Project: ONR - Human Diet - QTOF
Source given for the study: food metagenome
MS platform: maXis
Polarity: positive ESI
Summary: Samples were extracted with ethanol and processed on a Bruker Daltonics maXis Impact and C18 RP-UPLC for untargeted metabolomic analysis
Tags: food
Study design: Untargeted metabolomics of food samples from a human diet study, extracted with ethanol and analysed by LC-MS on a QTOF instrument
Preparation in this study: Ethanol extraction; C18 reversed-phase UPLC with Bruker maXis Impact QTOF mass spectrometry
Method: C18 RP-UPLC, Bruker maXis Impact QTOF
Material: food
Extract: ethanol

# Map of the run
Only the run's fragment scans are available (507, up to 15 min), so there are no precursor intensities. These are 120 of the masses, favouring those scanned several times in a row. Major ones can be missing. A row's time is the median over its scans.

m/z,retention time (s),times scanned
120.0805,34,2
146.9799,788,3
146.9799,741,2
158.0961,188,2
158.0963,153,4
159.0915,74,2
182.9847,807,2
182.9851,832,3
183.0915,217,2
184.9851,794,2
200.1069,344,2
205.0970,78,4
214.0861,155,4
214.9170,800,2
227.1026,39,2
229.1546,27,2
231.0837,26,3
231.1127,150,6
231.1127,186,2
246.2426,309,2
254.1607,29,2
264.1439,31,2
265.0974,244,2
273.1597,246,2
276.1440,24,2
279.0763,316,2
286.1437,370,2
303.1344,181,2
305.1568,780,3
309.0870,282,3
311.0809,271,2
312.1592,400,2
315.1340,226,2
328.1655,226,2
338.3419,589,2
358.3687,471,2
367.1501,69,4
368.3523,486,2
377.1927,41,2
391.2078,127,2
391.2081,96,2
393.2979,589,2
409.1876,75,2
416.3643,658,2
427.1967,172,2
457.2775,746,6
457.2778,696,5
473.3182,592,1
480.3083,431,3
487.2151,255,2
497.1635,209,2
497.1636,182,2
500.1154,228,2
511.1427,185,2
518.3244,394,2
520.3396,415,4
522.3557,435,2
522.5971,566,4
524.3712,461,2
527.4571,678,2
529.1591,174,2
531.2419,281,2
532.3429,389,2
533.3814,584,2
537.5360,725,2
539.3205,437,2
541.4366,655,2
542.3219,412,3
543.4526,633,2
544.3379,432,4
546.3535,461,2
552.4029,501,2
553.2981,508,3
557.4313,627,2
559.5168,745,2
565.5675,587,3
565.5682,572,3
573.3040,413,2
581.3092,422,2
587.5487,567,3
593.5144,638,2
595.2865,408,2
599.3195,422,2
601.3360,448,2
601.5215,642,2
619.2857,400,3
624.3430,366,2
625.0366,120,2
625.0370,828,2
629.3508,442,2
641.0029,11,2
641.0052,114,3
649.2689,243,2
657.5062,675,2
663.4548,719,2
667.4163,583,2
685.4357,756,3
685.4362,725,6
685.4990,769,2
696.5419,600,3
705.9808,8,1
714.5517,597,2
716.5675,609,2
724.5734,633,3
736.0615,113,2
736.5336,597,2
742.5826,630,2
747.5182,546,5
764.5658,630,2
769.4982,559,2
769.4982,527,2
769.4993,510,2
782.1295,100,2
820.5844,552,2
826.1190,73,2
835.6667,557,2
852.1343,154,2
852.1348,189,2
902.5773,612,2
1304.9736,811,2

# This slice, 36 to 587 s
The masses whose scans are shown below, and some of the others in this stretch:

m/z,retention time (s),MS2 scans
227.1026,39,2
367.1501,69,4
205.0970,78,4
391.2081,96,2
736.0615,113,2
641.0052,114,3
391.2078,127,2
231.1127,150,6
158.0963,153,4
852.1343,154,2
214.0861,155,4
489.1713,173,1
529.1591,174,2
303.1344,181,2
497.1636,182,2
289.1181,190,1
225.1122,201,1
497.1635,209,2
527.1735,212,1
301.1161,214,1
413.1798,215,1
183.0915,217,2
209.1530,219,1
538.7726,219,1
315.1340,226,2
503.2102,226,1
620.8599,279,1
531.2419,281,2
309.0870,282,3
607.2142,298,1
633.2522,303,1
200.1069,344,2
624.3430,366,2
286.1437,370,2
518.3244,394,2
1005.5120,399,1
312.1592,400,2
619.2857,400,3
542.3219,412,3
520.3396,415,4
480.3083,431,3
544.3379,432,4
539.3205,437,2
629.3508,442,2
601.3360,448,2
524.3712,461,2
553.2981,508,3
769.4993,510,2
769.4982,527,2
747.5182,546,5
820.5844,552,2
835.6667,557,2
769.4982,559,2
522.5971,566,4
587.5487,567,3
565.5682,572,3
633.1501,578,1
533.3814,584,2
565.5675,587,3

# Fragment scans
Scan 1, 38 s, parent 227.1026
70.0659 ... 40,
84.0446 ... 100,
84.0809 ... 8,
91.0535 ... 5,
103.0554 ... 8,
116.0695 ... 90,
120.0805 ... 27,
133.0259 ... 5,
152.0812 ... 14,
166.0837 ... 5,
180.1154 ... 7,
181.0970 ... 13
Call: Ion C10H15N2O4+, likely [M+H]+ of C10H14N2O4; structure open. Class: Carboxylic acids and derivatives. A better scan would help confirm this.
Peaks:
181.0970 C9H13N2O2+ (CH2O2 lost)
120.0805 C8H10N+
116.0695 C5H10NO2+
91.0535 C7H7+
84.0809 C5H10N+
84.0446 C4H6NO+
70.0659 C4H8N+

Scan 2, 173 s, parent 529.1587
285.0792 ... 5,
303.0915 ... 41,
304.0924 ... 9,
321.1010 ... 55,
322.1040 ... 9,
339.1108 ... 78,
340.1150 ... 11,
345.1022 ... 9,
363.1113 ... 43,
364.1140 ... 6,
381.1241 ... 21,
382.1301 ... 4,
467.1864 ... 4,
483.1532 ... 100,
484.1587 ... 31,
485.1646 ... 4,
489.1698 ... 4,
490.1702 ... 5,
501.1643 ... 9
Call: Neutral losses: CH2O2 to 483.1532. Formula candidates: C33H25N2O3S+ 0.21. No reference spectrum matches.

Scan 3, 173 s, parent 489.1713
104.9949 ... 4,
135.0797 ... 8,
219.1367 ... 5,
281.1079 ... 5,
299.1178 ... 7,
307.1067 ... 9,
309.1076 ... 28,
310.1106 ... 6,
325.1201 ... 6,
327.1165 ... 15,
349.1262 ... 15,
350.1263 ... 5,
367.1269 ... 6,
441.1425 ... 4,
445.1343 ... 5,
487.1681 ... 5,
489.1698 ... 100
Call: Neutral losses: C6H10O5 to 327.1165, C6H12O6 to 309.1076. No confident formula. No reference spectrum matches.

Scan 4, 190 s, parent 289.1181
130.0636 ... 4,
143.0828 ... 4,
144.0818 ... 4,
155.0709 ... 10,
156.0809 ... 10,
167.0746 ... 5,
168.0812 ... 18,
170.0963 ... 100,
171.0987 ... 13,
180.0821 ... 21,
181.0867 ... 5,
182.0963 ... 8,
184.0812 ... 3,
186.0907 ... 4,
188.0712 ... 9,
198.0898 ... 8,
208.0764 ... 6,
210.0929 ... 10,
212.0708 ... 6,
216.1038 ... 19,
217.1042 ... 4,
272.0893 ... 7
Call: Best ion formula, uncertain: C15H17N2O4+. The call may need more than this one scan.
Ranked candidates for C15H16N2O4 [M+H]+:
O=C(O)CCC1NC(C(=O)O)Cc2c1[nH]c1ccccc21 31%
O=C(O)CCC1(C(=O)O)NCCc2c1[nH]c1ccccc21 6%
something else 63%
Peaks:
212.0708 C13H10NO2+ (C2H7NO2 lost)
188.0712 C11H10NO2+
182.0963 C13H12N+
170.0963 C12H12N+
168.0812 C12H10N+
156.0809 C11H10N+
155.0709 C8H11O3+

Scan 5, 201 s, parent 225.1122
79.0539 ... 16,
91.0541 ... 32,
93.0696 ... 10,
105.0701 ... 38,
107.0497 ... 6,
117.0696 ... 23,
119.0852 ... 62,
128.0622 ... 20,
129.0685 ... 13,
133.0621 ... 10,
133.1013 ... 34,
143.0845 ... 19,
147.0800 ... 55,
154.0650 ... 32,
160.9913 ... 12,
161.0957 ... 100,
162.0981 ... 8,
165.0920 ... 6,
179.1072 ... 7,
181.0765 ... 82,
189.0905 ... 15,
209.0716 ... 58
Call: Ion C12H17O4+, likely [M+H]+ of C12H16O4; structure open.
Peaks:
189.0905 C12H13O2+ (2 H2O lost)
179.1072 C11H15O2+ (CH2O2 lost)
161.0957 C11H13O+ (CH2O2 + H2O lost)
147.0800 C10H11O+ (C2H6O3 lost)
143.0845 C11H11+
133.1013 C10H13+ (C2H4O4 lost)
128.0622 C10H8+•
119.0852 C9H11+
117.0696 C9H9+
107.0497 C7H7O+
105.0701 C8H9+
93.0696 C7H9+
91.0541 C7H7+
79.0539 C6H7+

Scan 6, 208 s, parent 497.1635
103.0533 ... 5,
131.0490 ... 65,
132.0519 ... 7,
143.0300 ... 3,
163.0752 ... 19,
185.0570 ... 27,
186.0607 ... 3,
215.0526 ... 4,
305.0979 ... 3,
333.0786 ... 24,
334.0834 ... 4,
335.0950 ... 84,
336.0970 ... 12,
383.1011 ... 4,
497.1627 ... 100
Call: Ion C21H30NaO12+, likely [M+Na]+ of C21H30O12; structure open.
Ranked candidates for C21H30O12 [M+Na]+:
COc1cc(C=CCOC2OC(COC3OCC(O)(CO)C3O)C(O)C(O)C2O)ccc1O 14%
something else 86%
Peaks:
497.1627 precursor
335.0950 C11H20NaO10+
333.0786 C11H18NaO10+
215.0526 C7H12NaO6+
185.0570 C10H10NaO2+
163.0752 C10H11O2+
131.0490 C9H7O+
103.0533 C8H7+

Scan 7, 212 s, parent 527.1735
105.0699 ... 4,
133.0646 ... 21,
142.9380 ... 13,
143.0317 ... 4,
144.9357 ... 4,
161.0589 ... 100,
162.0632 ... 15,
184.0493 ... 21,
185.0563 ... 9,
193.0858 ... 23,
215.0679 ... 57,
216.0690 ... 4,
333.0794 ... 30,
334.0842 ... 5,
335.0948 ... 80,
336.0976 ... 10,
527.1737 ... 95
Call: Ion C22H32NaO13+, likely [M+Na]+ of C22H32O13; structure open.
Ranked candidates for C22H32O13 [M+Na]+:
COc1cc(C=CCOC2OC(COC3OCC(O)(CO)C3O)C(O)C(O)C2O)cc(OC)c1O 20%
COc1cc(C=CCOC2OC(COC3OC(CO)C(O)C3O)C(O)C(O)C2O)cc(OC)c1O 4%
something else 76%
Peaks:
527.1737 precursor
335.0948 C11H20NaO10+
333.0794 C11H18NaO10+
215.0679 C11H12NaO3+
193.0858 C11H13O3+
185.0563 C10H10NaO2+
184.0493 C10H9NaO2+•
161.0589 C10H9O2+
133.0646 C9H9O+
105.0699 C8H9+

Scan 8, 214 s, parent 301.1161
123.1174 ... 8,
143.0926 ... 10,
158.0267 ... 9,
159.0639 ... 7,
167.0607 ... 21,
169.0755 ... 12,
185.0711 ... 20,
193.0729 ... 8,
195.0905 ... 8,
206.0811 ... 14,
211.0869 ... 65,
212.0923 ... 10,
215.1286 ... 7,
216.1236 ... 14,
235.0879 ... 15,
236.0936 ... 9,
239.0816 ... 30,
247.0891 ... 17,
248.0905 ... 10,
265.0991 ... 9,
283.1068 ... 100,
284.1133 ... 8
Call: Probably not a sample metabolite as such: calcium adduct ion, CaC7H23N3O7+.

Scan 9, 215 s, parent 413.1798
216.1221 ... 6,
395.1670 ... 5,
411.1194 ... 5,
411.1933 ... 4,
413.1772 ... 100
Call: Best ion formula, uncertain: C18H30NaO9+. A better scan would help confirm this.

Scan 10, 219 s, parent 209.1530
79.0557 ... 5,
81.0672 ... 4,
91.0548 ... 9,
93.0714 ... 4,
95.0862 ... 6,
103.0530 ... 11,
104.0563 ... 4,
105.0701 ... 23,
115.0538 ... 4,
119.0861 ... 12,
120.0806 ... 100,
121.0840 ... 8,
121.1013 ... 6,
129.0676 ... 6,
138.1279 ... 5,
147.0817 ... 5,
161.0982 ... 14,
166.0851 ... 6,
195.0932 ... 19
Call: Small ions: 121.1013 C9H13+, 119.0861 C9H11+, 105.0701 C8H9+, 91.0548 C7H7+. No confident formula. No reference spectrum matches.

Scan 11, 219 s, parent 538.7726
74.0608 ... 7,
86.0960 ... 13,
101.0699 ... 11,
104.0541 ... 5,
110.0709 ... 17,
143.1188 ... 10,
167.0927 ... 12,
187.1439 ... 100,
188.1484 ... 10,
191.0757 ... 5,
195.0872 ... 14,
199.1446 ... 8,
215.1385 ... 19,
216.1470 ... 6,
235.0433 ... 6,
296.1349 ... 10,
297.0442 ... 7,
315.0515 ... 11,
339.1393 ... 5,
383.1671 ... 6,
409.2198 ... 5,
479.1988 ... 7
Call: Small ions: 110.0709 C5H8N3+, 86.0960 C5H12N+. Often a marker: 110.0709 (histidine immonium); isomers are possible. No confident formula. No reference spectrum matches.

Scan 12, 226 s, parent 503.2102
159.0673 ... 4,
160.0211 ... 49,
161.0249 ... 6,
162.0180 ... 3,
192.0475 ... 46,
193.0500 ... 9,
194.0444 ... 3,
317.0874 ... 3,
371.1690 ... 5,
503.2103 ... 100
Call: Composition C21H36NaO12+; not identified further. A better scan would help confirm this.

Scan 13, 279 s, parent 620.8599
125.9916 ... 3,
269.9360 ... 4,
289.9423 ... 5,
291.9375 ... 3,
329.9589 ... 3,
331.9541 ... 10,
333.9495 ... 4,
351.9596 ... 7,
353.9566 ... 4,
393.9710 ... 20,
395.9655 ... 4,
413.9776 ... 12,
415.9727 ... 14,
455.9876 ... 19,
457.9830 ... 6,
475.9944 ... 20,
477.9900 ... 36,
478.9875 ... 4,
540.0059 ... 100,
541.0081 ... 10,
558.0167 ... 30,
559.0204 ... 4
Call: Likely inorganic or metal-containing ion.

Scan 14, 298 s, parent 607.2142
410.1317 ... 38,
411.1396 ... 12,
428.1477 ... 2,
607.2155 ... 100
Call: Ion C31H36NaO11+, likely [M+Na]+ of C31H36O11; structure open. Class: Furanoid lignans.
Ranked candidates for C31H36O11 [M+Na]+:
buddlenol B, COc1cc(C(O)C(CO)Oc2c(OC)cc(C3Oc4c(OC)cc(C=CCO)cc4C3CO)cc2OC)ccc1O 25%
Hedyotol C, COc1cc(C(O)C(CO)Oc2c(OC)cc(C3OCC4C(c5ccc(O)c(OC)c5)OCC34)cc2OC)ccc1O 23%
something else 52%
Peaks:
607.2155 precursor
411.1396 C21H24NaO7+
410.1317 C21H23NaO7+•

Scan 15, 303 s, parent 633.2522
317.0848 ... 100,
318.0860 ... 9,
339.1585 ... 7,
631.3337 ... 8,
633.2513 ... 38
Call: Best ion formula, uncertain: C30H42NaO13+.
Peaks:
633.2513 precursor
339.1585 C21H23O4+

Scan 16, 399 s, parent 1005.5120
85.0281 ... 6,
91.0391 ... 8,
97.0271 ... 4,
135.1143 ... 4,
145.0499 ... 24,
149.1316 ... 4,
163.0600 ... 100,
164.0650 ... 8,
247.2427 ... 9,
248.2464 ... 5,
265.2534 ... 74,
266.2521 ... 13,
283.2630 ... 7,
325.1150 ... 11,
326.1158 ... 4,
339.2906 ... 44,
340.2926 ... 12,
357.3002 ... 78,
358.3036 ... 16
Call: Small ions: 91.0391 C3H7O3+, 85.0281 C4H5O2+. No confident formula. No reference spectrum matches.

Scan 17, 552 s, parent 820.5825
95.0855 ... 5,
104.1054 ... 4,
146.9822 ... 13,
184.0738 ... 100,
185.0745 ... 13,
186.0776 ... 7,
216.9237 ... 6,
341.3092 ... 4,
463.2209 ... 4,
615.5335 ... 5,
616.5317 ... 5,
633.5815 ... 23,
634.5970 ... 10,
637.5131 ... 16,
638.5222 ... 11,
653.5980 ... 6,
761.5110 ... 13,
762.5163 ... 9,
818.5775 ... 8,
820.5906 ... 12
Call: Best ion formula, uncertain: C45H84NNaO8P+. This ion alone may not settle the call.
Peaks:
820.5906 precursor
761.5110 C42H75NaO8P+ (C3H9N lost)
638.5222 C36H74NNaO4P+
633.5815 C41H77O4+
463.2209 C23H37NaO6P+
146.9822 C2H5NaO4P+
95.0855 C7H11+

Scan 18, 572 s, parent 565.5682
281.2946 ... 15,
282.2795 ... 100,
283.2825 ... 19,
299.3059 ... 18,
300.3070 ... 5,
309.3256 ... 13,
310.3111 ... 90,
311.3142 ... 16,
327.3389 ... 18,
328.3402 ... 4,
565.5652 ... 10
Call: [M+H]+ of C36H72N2O2; a weak lead is N-[2-(hexadecanoylamino)ethyl]octadecanamide, CCCCCCCCCCCCCCCCCC(=O)NCCNC(=O)CCCCCCCCCCCCCCC or something close to it. Class: Fatty Acyls.
Ranked candidates for C36H72N2O2 [M+H]+:
N-[2-(hexadecanoylamino)ethyl]octadecanamide, CCCCCCCCCCCCCCCCCC(=O)NCCNC(=O)CCCCCCCCCCCCCCC 49%
something else 51%
Peaks:
565.5652 precursor
310.3111 C20H40NO+
309.3256 C20H41N2+
299.3059 C18H39N2O+
282.2795 C18H36NO+
281.2946 C18H37N2+

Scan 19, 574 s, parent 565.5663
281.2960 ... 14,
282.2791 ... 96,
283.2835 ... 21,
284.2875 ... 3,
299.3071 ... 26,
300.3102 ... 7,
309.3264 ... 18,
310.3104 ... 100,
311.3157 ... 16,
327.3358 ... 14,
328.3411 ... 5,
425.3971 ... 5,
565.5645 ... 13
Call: Best ion formula, uncertain: C36H73N2O2+. The call may need more than this one scan.
Ranked candidates for C36H72N2O2 [M+H]+:
N-[2-(hexadecanoylamino)ethyl]octadecanamide, CCCCCCCCCCCCCCCCCC(=O)NCCNC(=O)CCCCCCCCCCCCCCC 11%
CCCCCCCCCCCCCCCC(=O)NCCN(CC)C(=O)CCCCCCCCCCCCCCC (in silico) 5%
something else 84%
Peaks:
565.5645 precursor
327.3358 C20H43N2O+
310.3104 C20H40NO+
309.3264 C20H41N2+
282.2791 C18H36NO+
281.2960 C18H37N2+

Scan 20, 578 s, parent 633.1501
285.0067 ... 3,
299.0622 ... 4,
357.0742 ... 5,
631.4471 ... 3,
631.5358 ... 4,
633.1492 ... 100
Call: Likely siloxane background ion. A better scan would help confirm this.

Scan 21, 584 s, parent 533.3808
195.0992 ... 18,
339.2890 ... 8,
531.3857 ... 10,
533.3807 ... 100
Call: Ion C30H54NaO6+, likely [M+Na]+ of C30H54O6; structure open. Class: Glycerolipids. A better scan would help confirm this.
Peaks:
533.3807 precursor
339.2890 C21H39O3+
195.0992 C9H16NaO3+

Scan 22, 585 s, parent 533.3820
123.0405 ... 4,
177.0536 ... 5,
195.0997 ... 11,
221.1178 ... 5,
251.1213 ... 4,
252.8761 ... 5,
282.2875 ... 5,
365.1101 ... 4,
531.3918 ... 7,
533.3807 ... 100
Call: Best ion formula, uncertain: C32H53O6+. A better scan would help confirm this.

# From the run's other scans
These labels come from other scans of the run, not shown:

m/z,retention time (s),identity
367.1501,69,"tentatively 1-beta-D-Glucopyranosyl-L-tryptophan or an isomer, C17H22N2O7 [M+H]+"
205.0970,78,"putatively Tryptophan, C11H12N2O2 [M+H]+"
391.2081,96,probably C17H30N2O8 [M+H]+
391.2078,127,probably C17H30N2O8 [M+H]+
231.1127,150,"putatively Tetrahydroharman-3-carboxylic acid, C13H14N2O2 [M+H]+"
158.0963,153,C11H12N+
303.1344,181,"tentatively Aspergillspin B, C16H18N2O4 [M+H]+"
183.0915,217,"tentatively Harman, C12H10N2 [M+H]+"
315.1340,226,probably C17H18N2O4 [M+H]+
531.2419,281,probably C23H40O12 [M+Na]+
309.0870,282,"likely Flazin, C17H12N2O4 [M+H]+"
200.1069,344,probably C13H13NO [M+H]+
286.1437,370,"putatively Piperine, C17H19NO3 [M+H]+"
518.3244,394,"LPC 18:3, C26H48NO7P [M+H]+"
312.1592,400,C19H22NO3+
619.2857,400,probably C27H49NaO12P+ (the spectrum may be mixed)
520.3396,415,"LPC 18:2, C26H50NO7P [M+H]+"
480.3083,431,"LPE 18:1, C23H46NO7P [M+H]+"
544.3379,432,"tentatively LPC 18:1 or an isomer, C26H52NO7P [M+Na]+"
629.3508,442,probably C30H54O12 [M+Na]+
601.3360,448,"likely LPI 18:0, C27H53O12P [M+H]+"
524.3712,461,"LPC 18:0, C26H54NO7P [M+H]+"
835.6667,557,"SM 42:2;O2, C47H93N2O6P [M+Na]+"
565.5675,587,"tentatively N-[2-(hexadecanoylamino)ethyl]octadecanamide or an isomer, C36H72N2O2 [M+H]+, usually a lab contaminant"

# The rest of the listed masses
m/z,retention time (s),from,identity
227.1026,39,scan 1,probably C10H14N2O4 [M+H]+
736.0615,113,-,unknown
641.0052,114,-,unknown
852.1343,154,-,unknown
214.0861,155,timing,probably [M+H-NH3]+ of the molecule that gives 231.1127 (putatively Tetrahydroharman-3-carboxylic acid)
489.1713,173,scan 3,unknown
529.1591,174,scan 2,unknown
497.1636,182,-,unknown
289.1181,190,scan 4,tentatively C15H17N2O4+
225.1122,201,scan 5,probably C12H16O4 [M+H]+
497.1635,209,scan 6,probably C21H30O12 [M+Na]+
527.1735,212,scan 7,probably C22H32O13 [M+Na]+
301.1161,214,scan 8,probably a calcium adduct ion
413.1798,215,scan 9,tentatively C18H30NaO9+
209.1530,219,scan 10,unknown
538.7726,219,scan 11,unknown
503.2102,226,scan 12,probably C21H36NaO12+
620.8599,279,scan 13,probably an inorganic or metal-containing ion
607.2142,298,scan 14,probably C31H36O11 [M+Na]+
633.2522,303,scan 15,tentatively C30H42NaO13+
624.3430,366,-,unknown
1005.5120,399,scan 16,unknown
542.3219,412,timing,probably [M+Na]+ of the molecule that gives 520.3396 (LPC 18:2)
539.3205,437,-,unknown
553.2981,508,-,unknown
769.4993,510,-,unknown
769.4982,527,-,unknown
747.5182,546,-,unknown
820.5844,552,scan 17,tentatively C45H84NNaO8P+
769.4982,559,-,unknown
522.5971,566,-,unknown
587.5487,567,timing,"probably [M+Na]+ of the molecule that gives 565.5682 (tentatively N-[2-(hexadecanoylamino)ethyl]octadecanamide or an isomer), usually a lab contaminant"
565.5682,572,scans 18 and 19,"tentatively N-[2-(hexadecanoylamino)ethyl]octadecanamide or an isomer, C36H72N2O2 [M+H]+, usually a lab contaminant"
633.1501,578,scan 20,probably a siloxane background ion
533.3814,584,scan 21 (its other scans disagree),probably C30H54O6 [M+Na]+

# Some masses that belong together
- At 150 s, 2 masses probably come from one molecule, putatively Tetrahydroharman-3-carboxylic acid (C13H14N2O2): 231.1127 [M+H]+ and 214.0861 [M+H-NH3]+.
- At 415 s, 2 masses probably come from one molecule, LPC 18:2 (C26H50NO7P): 520.3396 [M+H]+ and 542.3219 [M+Na]+.
- At 572 s, 2 masses probably come from one molecule, tentatively N-[2-(hexadecanoylamino)ethyl]octadecanamide or an isomer (C36H72N2O2), usually a lab contaminant: 565.5682 [M+H]+ and 587.5487 [M+Na]+.